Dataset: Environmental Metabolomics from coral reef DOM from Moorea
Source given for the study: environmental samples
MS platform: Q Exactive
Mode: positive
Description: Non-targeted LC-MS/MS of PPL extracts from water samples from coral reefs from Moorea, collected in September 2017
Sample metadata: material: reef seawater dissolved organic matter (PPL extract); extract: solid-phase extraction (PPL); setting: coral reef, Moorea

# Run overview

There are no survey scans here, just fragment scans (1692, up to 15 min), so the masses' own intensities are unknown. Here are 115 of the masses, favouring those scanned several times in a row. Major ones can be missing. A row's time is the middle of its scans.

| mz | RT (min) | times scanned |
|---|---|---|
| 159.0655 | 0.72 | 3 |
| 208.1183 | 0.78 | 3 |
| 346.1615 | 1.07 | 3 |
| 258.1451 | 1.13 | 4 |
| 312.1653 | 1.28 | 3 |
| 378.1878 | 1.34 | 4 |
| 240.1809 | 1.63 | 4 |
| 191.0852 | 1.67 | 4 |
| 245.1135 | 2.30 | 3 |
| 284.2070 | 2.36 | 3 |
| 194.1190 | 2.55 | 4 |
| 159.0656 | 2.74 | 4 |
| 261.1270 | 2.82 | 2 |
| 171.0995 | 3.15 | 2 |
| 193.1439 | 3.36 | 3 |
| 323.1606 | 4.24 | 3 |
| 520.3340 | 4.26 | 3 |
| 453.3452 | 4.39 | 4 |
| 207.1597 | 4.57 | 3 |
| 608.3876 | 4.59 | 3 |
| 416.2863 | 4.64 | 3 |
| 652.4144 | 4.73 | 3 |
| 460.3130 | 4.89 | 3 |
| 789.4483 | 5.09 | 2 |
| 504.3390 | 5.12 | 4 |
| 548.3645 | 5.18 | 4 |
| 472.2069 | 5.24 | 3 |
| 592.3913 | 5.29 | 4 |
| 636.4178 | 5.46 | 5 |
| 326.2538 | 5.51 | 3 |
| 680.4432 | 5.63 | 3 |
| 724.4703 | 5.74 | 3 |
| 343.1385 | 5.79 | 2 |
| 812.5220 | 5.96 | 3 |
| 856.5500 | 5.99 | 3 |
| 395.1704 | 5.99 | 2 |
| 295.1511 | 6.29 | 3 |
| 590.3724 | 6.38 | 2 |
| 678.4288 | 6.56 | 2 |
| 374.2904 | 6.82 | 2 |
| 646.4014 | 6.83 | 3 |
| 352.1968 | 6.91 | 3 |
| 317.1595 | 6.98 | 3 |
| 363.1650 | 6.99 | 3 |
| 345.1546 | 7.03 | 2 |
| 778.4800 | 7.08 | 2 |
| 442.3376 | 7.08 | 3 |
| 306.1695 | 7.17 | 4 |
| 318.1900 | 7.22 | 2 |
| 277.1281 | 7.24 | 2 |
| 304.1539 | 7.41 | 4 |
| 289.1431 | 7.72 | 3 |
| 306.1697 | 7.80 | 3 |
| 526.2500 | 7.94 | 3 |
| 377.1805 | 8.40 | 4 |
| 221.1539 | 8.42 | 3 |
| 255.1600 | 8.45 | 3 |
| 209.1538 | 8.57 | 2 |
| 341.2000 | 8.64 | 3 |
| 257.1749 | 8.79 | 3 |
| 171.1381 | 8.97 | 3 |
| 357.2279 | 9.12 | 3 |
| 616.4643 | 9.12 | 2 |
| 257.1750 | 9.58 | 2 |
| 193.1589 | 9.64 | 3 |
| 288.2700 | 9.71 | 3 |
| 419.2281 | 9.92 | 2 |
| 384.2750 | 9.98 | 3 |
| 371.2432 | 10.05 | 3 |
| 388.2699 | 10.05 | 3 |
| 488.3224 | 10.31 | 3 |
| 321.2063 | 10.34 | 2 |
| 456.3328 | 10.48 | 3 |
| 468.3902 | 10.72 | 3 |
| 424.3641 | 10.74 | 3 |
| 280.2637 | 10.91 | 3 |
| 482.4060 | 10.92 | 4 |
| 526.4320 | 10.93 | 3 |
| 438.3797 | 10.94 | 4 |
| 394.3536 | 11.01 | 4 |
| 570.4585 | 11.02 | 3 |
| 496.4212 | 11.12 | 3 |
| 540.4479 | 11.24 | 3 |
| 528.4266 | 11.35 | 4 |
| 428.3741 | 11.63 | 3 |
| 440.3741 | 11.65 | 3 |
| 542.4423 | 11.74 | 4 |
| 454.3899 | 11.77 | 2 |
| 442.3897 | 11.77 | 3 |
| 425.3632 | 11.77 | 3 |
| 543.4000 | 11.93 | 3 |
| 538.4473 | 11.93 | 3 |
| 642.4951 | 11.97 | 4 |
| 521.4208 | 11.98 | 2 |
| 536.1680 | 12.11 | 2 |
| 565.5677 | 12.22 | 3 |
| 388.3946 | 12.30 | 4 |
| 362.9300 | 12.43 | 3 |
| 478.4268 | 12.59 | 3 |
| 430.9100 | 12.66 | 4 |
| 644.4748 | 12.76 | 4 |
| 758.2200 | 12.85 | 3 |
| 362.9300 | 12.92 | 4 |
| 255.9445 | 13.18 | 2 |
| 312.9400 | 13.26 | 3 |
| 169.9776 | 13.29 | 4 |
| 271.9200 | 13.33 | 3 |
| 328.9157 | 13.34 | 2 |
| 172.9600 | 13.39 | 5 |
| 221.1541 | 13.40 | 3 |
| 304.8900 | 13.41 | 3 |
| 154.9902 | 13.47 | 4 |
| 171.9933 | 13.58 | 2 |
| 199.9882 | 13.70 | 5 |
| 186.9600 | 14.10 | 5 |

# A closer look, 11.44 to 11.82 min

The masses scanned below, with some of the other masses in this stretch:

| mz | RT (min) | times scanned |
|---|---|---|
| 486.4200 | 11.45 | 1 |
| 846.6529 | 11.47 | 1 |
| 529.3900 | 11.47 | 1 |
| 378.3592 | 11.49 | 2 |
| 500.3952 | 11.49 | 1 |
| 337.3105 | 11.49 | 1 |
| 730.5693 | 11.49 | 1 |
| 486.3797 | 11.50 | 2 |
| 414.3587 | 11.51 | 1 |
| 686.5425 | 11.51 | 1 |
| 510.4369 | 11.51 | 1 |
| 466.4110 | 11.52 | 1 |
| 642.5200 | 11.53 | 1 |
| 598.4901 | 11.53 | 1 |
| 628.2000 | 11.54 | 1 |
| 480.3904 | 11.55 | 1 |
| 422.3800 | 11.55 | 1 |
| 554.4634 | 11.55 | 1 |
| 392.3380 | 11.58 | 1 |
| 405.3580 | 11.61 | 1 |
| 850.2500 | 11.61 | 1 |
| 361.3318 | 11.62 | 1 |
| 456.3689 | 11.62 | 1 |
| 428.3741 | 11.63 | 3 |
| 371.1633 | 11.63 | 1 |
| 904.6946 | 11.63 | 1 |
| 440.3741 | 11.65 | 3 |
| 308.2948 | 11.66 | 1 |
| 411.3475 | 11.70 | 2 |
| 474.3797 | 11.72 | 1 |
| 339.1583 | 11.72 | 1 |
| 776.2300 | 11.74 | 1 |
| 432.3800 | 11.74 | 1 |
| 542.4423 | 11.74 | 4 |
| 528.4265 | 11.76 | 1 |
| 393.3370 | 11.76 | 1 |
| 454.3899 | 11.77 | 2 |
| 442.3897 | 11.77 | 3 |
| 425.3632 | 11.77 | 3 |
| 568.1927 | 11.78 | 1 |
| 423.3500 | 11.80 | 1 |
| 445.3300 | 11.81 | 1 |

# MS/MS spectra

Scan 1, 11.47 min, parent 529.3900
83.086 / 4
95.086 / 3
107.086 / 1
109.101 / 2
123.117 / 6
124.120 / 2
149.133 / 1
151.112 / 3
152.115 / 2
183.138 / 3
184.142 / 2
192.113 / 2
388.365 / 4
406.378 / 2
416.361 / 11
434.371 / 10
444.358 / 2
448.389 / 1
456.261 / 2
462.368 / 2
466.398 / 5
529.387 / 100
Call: Best ion formula, uncertain: C29H54NO7+. The selected precursor is its M+1 isotope peak.

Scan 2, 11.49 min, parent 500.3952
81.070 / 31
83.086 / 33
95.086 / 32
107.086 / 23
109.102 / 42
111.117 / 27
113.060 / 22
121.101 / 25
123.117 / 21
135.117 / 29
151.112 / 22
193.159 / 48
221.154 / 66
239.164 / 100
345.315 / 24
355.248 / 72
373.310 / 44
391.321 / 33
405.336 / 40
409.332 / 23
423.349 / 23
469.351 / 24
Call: C28H54NO6+; most likely C28H50O6 as [M+NH4]+. No structure assigned.
Annotated peaks: 81.070 C6H9+; 83.086 C6H11+; 95.086 C7H11+; 107.086 C8H11+; 109.102 C8H13+; 111.117 C8H15+; 113.060 C6H9O2+; 121.101 C9H13+; 123.117 C9H15+; 135.117 C10H15+; 151.112 C10H15O+; 193.159 C13H21O+; 221.154 C14H21O2+; 239.164 C14H23O3+; 355.248 C20H35O5+ (loss of C8H19NO); 373.310 C25H41O2+; 391.321 C25H43O3+; 405.336 C26H45O3+; 409.332 C25H45O4+ (loss of C3H9NO2); 423.349 C26H47O4+ (loss of C2H7NO2); 469.351 C27H49O6+ (loss of CH5N)

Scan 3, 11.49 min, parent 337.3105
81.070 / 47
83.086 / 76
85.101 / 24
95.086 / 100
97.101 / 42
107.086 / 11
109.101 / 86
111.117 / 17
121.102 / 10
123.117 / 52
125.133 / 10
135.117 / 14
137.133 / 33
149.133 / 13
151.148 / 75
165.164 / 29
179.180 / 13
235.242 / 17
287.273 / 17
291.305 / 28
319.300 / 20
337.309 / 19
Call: Ion formula C22H41O2+; adduct and structure open.
Annotated peaks: 81.070 C6H9+; 83.086 C6H11+; 85.101 C6H13+; 95.086 C7H11+; 97.101 C7H13+; 107.086 C8H11+; 109.101 C8H13+; 111.117 C8H15+; 121.102 C9H13+; 123.117 C9H15+; 125.133 C9H17+; 135.117 C10H15+; 137.133 C10H17+; 149.133 C11H17+ (loss of C11H24O2); 151.148 C11H19+ (loss of C11H22O2); 165.164 C12H21+ (loss of C10H20O2); 179.180 C13H23+ (loss of C9H18O2); 235.242 C17H31+ (loss of C5H10O2); 287.273 C21H35+; 291.305 C21H39+ (loss of CH2O2); 319.300 C22H39O+ (loss of H2O); 337.309 C22H41O2+ precursor

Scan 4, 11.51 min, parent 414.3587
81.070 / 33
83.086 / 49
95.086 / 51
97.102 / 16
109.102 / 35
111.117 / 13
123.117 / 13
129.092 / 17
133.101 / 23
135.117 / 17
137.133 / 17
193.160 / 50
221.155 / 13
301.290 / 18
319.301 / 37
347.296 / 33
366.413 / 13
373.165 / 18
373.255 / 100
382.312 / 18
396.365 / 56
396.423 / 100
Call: Best ion formula, uncertain: C24H48NO4+.
Annotated peaks: 81.070 C6H9+; 83.086 C6H11+; 95.086 C7H11+; 97.102 C7H13+; 109.102 C8H13+; 111.117 C8H15+; 123.117 C9H15+; 129.092 C7H13O2+; 133.101 C10H13+; 135.117 C10H15+; 137.133 C10H17+; 193.160 C13H21O+; 221.155 C14H21O2+; 301.290 C22H37+; 319.301 C22H39O+; 347.296 C23H39O2+

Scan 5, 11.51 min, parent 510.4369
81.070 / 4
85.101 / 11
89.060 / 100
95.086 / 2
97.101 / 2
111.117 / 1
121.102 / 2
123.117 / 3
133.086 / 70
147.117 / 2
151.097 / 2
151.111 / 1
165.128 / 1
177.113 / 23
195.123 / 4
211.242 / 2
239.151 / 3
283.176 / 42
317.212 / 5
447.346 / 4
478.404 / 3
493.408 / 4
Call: C27H60NO7+; most likely C27H56O7 as [M+NH4]+. No structure assigned. Likely class: Organooxygen compounds.
Ranked candidates for C27H56O7 [M+NH4]+: 50% CCCCCCCCCCCCCCCOCCOCCOCCOCCOCCOCCO; 50% other
Annotated peaks: 85.101 C6H13+; 195.123 C8H19O5+; 283.176 C12H27O7+

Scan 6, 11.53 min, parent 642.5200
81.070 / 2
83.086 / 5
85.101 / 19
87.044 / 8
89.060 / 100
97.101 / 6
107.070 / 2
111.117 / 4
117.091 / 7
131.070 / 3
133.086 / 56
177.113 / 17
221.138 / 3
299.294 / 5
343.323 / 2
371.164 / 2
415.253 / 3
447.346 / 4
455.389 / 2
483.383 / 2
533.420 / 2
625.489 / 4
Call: [M+NH4]+ of C33H68O10; a weak lead is CCCCCCCCCCCCCCCOCCOCCOCCOCCOCCOCCOCCOCCOCCO or something close to it. Likely class: Organooxygen compounds.
Annotated peaks: 83.086 C6H11+; 85.101 C6H13+; 87.044 C4H7O2+; 89.060 C4H9O2+; 97.101 C7H13+; 111.117 C8H15+; 117.091 C6H13O2+; 133.086 C6H13O3+; 177.113 C8H17O4+; 299.294 C19H39O2+; 625.489 C33H69O10+ (loss of NH3)

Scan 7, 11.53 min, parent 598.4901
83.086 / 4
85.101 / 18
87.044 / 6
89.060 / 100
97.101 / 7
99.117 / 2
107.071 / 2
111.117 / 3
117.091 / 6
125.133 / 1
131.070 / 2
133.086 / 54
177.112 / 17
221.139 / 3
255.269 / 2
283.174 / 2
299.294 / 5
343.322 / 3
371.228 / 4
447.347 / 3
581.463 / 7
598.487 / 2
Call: [M+NH4]+ of C31H64O9; a weak lead is CCCCCCCCCCCCCCCOCCOCCOCCOCCOCCOCCOCCOCCO or something close to it. Likely class: Organooxygen compounds.
Annotated peaks: 83.086 C6H11+; 85.101 C6H13+; 87.044 C4H7O2+; 97.101 C7H13+; 117.091 C6H13O2+; 299.294 C19H39O2+; 371.228 C16H35O9+; 581.463 C31H65O9+ (loss of NH3); 598.487 C31H68NO9+ precursor

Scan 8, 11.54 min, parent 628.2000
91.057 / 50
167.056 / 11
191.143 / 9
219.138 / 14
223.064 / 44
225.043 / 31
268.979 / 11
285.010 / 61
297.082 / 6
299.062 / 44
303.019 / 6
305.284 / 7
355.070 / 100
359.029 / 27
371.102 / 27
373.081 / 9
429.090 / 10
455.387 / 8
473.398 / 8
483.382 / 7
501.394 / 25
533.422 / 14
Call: Likely siloxane background ion.

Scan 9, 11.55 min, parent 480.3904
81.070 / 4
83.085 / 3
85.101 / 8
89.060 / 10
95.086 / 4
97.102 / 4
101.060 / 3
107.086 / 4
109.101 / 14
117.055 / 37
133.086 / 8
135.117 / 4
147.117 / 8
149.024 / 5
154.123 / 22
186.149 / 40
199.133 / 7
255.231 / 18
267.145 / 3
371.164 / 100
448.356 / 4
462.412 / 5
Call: Best ion formula, uncertain: C25H54NO7+.
Annotated peaks: 81.070 C6H9+; 85.101 C6H13+; 95.086 C7H11+; 109.101 C8H13+; 117.055 C5H9O3+; 147.117 C11H15+; 154.123 C9H16NO+; 186.149 C10H20NO2+; 199.133 C11H19O3+; 255.231 C16H31O2+

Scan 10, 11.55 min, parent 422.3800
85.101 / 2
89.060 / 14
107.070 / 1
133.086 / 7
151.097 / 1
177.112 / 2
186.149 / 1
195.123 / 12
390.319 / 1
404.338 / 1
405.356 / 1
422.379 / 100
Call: Small ions: 107.070 C4H11O3+, 89.060 C4H9O2+, 85.101 C6H13+. Often a marker: 89.060 (polyethylene glycol unit); isomers are possible.

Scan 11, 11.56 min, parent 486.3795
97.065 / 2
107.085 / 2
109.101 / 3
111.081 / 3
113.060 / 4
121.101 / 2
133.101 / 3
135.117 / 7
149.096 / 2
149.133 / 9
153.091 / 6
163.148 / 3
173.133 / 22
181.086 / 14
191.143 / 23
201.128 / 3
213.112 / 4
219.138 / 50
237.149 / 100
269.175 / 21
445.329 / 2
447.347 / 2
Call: C27H52NO6+; most likely C27H48O6 as [M+NH4]+. No structure assigned.
Annotated peaks: 113.060 C6H9O2+; 135.117 C10H15+; 149.133 C11H17+; 153.091 C9H13O2+; 173.133 C13H17+; 181.086 C10H13O3+; 191.143 C13H19O+; 219.138 C14H19O2+; 237.149 C14H21O3+; 269.175 C15H25O4+

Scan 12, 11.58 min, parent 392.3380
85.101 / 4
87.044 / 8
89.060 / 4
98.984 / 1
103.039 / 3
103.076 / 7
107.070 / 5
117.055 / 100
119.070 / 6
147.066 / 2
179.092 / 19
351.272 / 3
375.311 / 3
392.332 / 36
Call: C21H46NO5+; most likely C21H42O5 as [M+NH4]+. No structure assigned.
Ranked candidates for C21H42O5 [M+NH4]+: 17% CCCCCCCCCCCCCCOCCOCCOCC(=O)OC (in silico); 83% other
Annotated peaks: 85.101 C6H13+; 87.044 C4H7O2+; 103.076 C5H11O2+; 107.070 C4H11O3+; 117.055 C5H9O3+; 119.070 C5H11O3+; 179.092 C7H15O5+

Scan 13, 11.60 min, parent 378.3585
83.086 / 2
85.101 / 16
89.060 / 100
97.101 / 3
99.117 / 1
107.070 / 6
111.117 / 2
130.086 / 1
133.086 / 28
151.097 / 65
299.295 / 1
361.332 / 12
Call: [M+NH4]+ of C21H44O4; a weak lead is 2-[2-(2-pentadecoxyethoxy)ethoxy]ethanol, CCCCCCCCCCCCCCCOCCOCCOCCO or something close to it. Likely class: Organooxygen compounds.
Annotated peaks: 85.101 C6H13+; 107.070 C4H11O3+; 151.097 C6H15O4+; 361.332 C21H45O4+ (loss of NH3)

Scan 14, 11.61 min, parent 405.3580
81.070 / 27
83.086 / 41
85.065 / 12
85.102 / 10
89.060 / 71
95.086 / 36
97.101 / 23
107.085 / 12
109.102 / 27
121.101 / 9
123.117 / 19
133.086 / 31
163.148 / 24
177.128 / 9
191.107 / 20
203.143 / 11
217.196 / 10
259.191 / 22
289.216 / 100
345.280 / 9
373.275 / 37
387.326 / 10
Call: C23H49O5+; most likely C23H48O5 as [M+H]+. No structure assigned.
Ranked candidates for C23H48O5 [M+H]+: 44% 2-[2-[2-(2-pentadecoxyethoxy)ethoxy]ethoxy]ethanol, CCCCCCCCCCCCCCCOCCOCCOCCOCCO; 6% CC(C)CCCC(C)CCCC(C)CCOCCOCCOCCOCCO; 50% other
Annotated peaks: 81.070 C6H9+; 83.086 C6H11+; 85.065 C5H9O+; 85.102 C6H13+; 95.086 C7H11+; 97.101 C7H13+; 107.085 C8H11+; 109.102 C8H13+; 121.101 C9H13+; 123.117 C9H15+; 163.148 C12H19+; 177.128 C12H17O+; 217.196 C16H25+

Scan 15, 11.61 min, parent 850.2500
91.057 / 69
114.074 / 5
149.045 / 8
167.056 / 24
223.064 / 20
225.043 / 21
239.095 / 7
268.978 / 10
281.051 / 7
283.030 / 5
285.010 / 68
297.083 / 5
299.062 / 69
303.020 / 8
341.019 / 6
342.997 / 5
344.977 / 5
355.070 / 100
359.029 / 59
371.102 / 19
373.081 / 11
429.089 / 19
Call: Likely siloxane background ion.

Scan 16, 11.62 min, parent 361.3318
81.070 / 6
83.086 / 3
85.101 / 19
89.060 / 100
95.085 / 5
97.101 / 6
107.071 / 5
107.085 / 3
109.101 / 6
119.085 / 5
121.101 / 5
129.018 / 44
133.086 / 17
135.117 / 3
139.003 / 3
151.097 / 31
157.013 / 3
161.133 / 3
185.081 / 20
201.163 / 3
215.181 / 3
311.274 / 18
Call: [M+H]+ of C21H44O4; a weak lead is 2-[2-(2-pentadecoxyethoxy)ethoxy]ethanol, CCCCCCCCCCCCCCCOCCOCCOCCO or something close to it.
Ranked candidates for C21H44O4 [M+H]+: 27% 2-[2-(2-pentadecoxyethoxy)ethoxy]ethanol, CCCCCCCCCCCCCCCOCCOCCOCCO; 73% other
Annotated peaks: 81.070 C6H9+; 85.101 C6H13+; 95.085 C7H11+; 97.101 C7H13+; 107.071 C4H11O3+; 109.101 C8H13+; 119.085 C9H11+; 121.101 C9H13+; 151.097 C6H15O4+

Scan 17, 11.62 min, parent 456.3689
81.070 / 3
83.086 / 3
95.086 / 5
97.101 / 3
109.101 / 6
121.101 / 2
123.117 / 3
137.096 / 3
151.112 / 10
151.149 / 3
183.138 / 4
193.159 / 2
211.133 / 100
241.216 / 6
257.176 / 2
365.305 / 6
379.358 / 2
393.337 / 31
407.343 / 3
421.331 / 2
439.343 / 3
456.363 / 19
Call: Ion formula C26H50NO5+; adduct and structure open.
Annotated peaks: 95.086 C7H11+; 109.101 C8H13+; 151.112 C10H15O+; 183.138 C11H19O2+; 211.133 C12H19O3+; 241.216 C15H29O2+; 365.305 C23H41O3+ (loss of C3H9NO2); 393.337 C25H45O3+ (loss of CH5NO2)

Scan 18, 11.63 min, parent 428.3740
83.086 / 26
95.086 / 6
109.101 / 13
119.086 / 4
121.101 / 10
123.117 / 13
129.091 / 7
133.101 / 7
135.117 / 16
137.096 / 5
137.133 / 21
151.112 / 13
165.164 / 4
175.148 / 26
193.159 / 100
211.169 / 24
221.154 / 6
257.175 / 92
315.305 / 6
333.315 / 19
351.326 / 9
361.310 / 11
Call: Ion formula C25H50NO4+; adduct and structure open.
Annotated peaks: 83.086 C6H11+; 95.086 C7H11+; 109.101 C8H13+; 119.086 C9H11+; 121.101 C9H13+; 123.117 C9H15+; 129.091 C7H13O2+; 133.101 C10H13+; 135.117 C10H15+; 137.096 C9H13O+; 137.133 C10H17+; 151.112 C10H15O+; 165.164 C12H21+; 175.148 C13H19+; 193.159 C13H21O+; 211.169 C13H23O2+; 221.154 C14H21O2+; 257.175 C14H25O4+ (loss of C11H25N); 315.305 C23H39+; 333.315 C23H41O+; 351.326 C23H43O2+ (loss of C2H7NO2); 361.310 C24H41O2+

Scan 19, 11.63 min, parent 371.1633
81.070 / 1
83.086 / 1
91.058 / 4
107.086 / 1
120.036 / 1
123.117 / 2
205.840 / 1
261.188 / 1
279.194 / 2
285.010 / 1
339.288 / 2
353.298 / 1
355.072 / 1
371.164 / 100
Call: Likely siloxane background ion. This scan alone may not settle the call.

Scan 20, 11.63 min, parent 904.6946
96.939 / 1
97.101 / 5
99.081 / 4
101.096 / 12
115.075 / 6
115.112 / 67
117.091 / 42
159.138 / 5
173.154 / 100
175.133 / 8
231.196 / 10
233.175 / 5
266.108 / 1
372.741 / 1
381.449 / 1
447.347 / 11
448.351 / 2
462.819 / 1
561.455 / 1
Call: Best ion formula, uncertain: C46H98NO15+. Likely class: Organooxygen compounds.
Ranked candidates for C46H94O15 [M+NH4]+: 43% CCCCOCC(C)OCC(C)OCC(C)OCC(C)OCC(C)OCC(C)OCC(C)OCC(C)OCC(C)OCC(C)OCC(C)OCC(C)OCC(C)OCC(C)O; 9% CCCCOC(C)COC(C)COC(C)COC(C)COC(C)COC(C)COC(C)COC(C)COC(C)COC(C)COC(C)COC(C)COC(C)COC(C)CO; 48% other
Annotated peaks: 97.101 C7H13+; 99.081 C6H11O+; 101.096 C6H13O+; 115.075 C6H11O2+; 115.112 C7H15O+; 117.091 C6H13O2+; 159.138 C9H19O2+; 173.154 C10H21O2+; 175.133 C9H19O3+; 231.196 C13H27O3+; 233.175 C12H25O4+; 447.347 C28H47O4+

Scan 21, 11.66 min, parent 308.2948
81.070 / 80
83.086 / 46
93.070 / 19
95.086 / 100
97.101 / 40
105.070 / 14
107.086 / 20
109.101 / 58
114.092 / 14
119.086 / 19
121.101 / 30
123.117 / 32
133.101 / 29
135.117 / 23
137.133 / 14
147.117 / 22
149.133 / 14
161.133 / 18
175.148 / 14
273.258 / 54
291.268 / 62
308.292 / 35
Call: A weak lead: FA 20:2 amide, C20H37NO, [M+H]+.
Annotated peaks: 81.070 C6H9+; 83.086 C6H11+; 93.070 C7H9+; 95.086 C7H11+; 97.101 C7H13+; 105.070 C8H9+; 107.086 C8H11+; 109.101 C8H13+ (loss of C12H25NO); 114.092 C6H12NO+ (loss of C14H26); 119.086 C9H11+; 121.101 C9H13+ (loss of C11H25NO); 123.117 C9H15+ (loss of C11H23NO); 133.101 C10H13+; 135.117 C10H15+ (loss of C10H23NO); 137.133 C10H17+ (loss of C10H21NO); 147.117 C11H15+; 149.133 C11H17+ (loss of C9H21NO); 161.133 C12H17+; 273.258 C20H33+ (loss of H2O + NH3); 291.268 C20H35O+ (loss of NH3); 308.292 C20H38NO+ precursor

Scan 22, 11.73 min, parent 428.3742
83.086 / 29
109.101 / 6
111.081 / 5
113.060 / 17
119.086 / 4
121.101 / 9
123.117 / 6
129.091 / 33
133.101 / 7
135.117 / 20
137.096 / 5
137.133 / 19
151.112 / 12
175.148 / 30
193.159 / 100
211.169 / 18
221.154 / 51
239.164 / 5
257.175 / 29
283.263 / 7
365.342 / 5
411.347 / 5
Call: Ion formula C25H50NO4+; adduct and structure open.
Annotated peaks: 83.086 C6H11+; 109.101 C8H13+; 111.081 C7H11O+; 113.060 C6H9O2+; 119.086 C9H11+; 121.101 C9H13+; 123.117 C9H15+; 129.091 C7H13O2+; 133.101 C10H13+; 135.117 C10H15+; 137.096 C9H13O+; 137.133 C10H17+; 151.112 C10H15O+; 175.148 C13H19+; 193.159 C13H21O+; 211.169 C13H23O2+; 221.154 C14H21O2+; 257.175 C14H25O4+ (loss of C11H25N); 283.263 C18H35O2+ (loss of C7H15NO2); 365.342 C24H45O2+ (loss of CH5NO2); 411.347 C25H47O4+ (loss of NH3)

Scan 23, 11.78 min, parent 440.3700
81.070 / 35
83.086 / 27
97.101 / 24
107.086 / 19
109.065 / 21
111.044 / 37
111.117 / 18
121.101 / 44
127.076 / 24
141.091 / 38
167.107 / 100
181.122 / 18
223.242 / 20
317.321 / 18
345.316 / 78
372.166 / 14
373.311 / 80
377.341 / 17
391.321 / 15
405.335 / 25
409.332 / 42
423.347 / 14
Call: Best ion formula, uncertain: C24H51NNaO4+. This ion alone may not settle the call.
Annotated peaks: 81.070 C6H9+; 83.086 C6H11+; 97.101 C7H13+; 107.086 C8H11+; 109.065 C7H9O+; 111.044 C6H7O2+; 111.117 C8H15+; 121.101 C9H13+; 127.076 C7H11O2+; 141.091 C8H13O2+; 167.107 C10H15O2+; 181.122 C11H17O2+; 223.242 C16H31+; 317.321 C23H41+; 345.316 C24H41O+; 377.341 C23H46NaO2+ (loss of CH5NO2); 409.332 C23H46NaO4+ (loss of CH5N); 423.347 C24H48NaO4+ (loss of NH3)

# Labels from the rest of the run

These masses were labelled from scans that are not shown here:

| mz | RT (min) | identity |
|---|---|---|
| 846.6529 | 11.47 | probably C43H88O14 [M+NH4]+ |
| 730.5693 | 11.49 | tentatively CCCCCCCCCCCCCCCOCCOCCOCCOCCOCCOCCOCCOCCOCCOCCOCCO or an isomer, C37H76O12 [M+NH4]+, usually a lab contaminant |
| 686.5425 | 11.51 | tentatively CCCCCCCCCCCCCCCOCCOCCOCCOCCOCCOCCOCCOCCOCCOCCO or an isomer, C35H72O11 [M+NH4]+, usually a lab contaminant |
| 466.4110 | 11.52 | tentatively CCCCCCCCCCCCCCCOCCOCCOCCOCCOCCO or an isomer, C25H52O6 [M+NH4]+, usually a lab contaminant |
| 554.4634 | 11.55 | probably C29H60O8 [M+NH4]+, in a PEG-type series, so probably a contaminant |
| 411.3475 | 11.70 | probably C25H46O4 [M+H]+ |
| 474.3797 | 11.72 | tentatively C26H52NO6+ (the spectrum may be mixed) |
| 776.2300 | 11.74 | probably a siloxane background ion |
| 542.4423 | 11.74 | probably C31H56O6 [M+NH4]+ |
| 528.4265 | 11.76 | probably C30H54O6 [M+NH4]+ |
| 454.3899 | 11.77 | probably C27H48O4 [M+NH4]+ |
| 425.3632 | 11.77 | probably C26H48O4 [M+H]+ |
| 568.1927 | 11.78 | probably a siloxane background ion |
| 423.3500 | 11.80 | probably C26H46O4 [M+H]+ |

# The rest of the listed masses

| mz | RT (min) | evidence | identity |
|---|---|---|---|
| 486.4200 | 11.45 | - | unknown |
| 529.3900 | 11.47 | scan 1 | perhaps an isotope peak of C29H54NO7+ |
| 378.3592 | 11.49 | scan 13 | tentatively 2-[2-(2-pentadecoxyethoxy)ethoxy]ethanol or an isomer, C21H44O4 [M+NH4]+, usually a lab contaminant |
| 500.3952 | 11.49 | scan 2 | probably C28H50O6 [M+NH4]+ |
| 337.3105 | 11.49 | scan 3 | C22H41O2+ |
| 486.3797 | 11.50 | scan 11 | probably C27H48O6 [M+NH4]+ |
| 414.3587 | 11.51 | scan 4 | tentatively C24H48NO4+ |
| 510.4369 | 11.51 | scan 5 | probably C27H56O7 [M+NH4]+, in a PEG-type series, so probably a contaminant |
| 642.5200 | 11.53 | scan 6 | tentatively CCCCCCCCCCCCCCCOCCOCCOCCOCCOCCOCCOCCOCCOCCO or an isomer, C33H68O10 [M+NH4]+, usually a lab contaminant |
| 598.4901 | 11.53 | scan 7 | tentatively CCCCCCCCCCCCCCCOCCOCCOCCOCCOCCOCCOCCOCCO or an isomer, C31H64O9 [M+NH4]+, usually a lab contaminant |
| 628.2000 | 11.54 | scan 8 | probably a siloxane background ion |
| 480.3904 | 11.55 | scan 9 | tentatively C25H54NO7+ |
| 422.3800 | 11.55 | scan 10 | unknown |
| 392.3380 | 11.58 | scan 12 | probably C21H42O5 [M+NH4]+ |
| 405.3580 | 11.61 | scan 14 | probably C23H48O5 [M+H]+ |
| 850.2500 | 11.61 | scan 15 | probably a siloxane background ion |
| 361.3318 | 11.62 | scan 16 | tentatively 2-[2-(2-pentadecoxyethoxy)ethoxy]ethanol or an isomer, C21H44O4 [M+H]+, usually a lab contaminant |
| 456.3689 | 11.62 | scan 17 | C26H50NO5+ |
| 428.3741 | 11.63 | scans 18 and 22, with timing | probably [M+NH4]+ of the molecule that gives 411.3475 (C25H46O4) |
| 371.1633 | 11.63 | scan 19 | probably a siloxane background ion |
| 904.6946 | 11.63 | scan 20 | tentatively C46H98NO15+ |
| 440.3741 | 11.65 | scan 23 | tentatively C24H51NNaO4+ |
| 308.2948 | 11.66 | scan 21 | tentatively FA 20:2 amide, C20H37NO [M+H]+ |
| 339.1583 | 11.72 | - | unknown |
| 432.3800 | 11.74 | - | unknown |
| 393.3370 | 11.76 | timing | probably [M+H-H2O]+ of the molecule that gives 411.3475 (C25H46O4) |
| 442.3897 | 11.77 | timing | probably [M+NH4]+ of the molecule that gives 425.3632 (C26H48O4) |
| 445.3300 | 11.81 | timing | probably [M+Na]+ of the molecule that gives 423.3500 (C26H46O4) |

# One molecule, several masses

- At 11.70 min, 3 masses probably come from one molecule, C25H46O4: 411.3475 [M+H]+, 428.3741 [M+NH4]+ and 393.3370 [M+H-H2O]+.
- At 11.77 min, 2 masses probably come from one molecule, C26H48O4: 425.3632 [M+H]+ and 442.3897 [M+NH4]+.
- At 11.80 min, 2 masses probably come from one molecule, C26H46O4: 423.3500 [M+H]+ and 445.3300 [M+Na]+.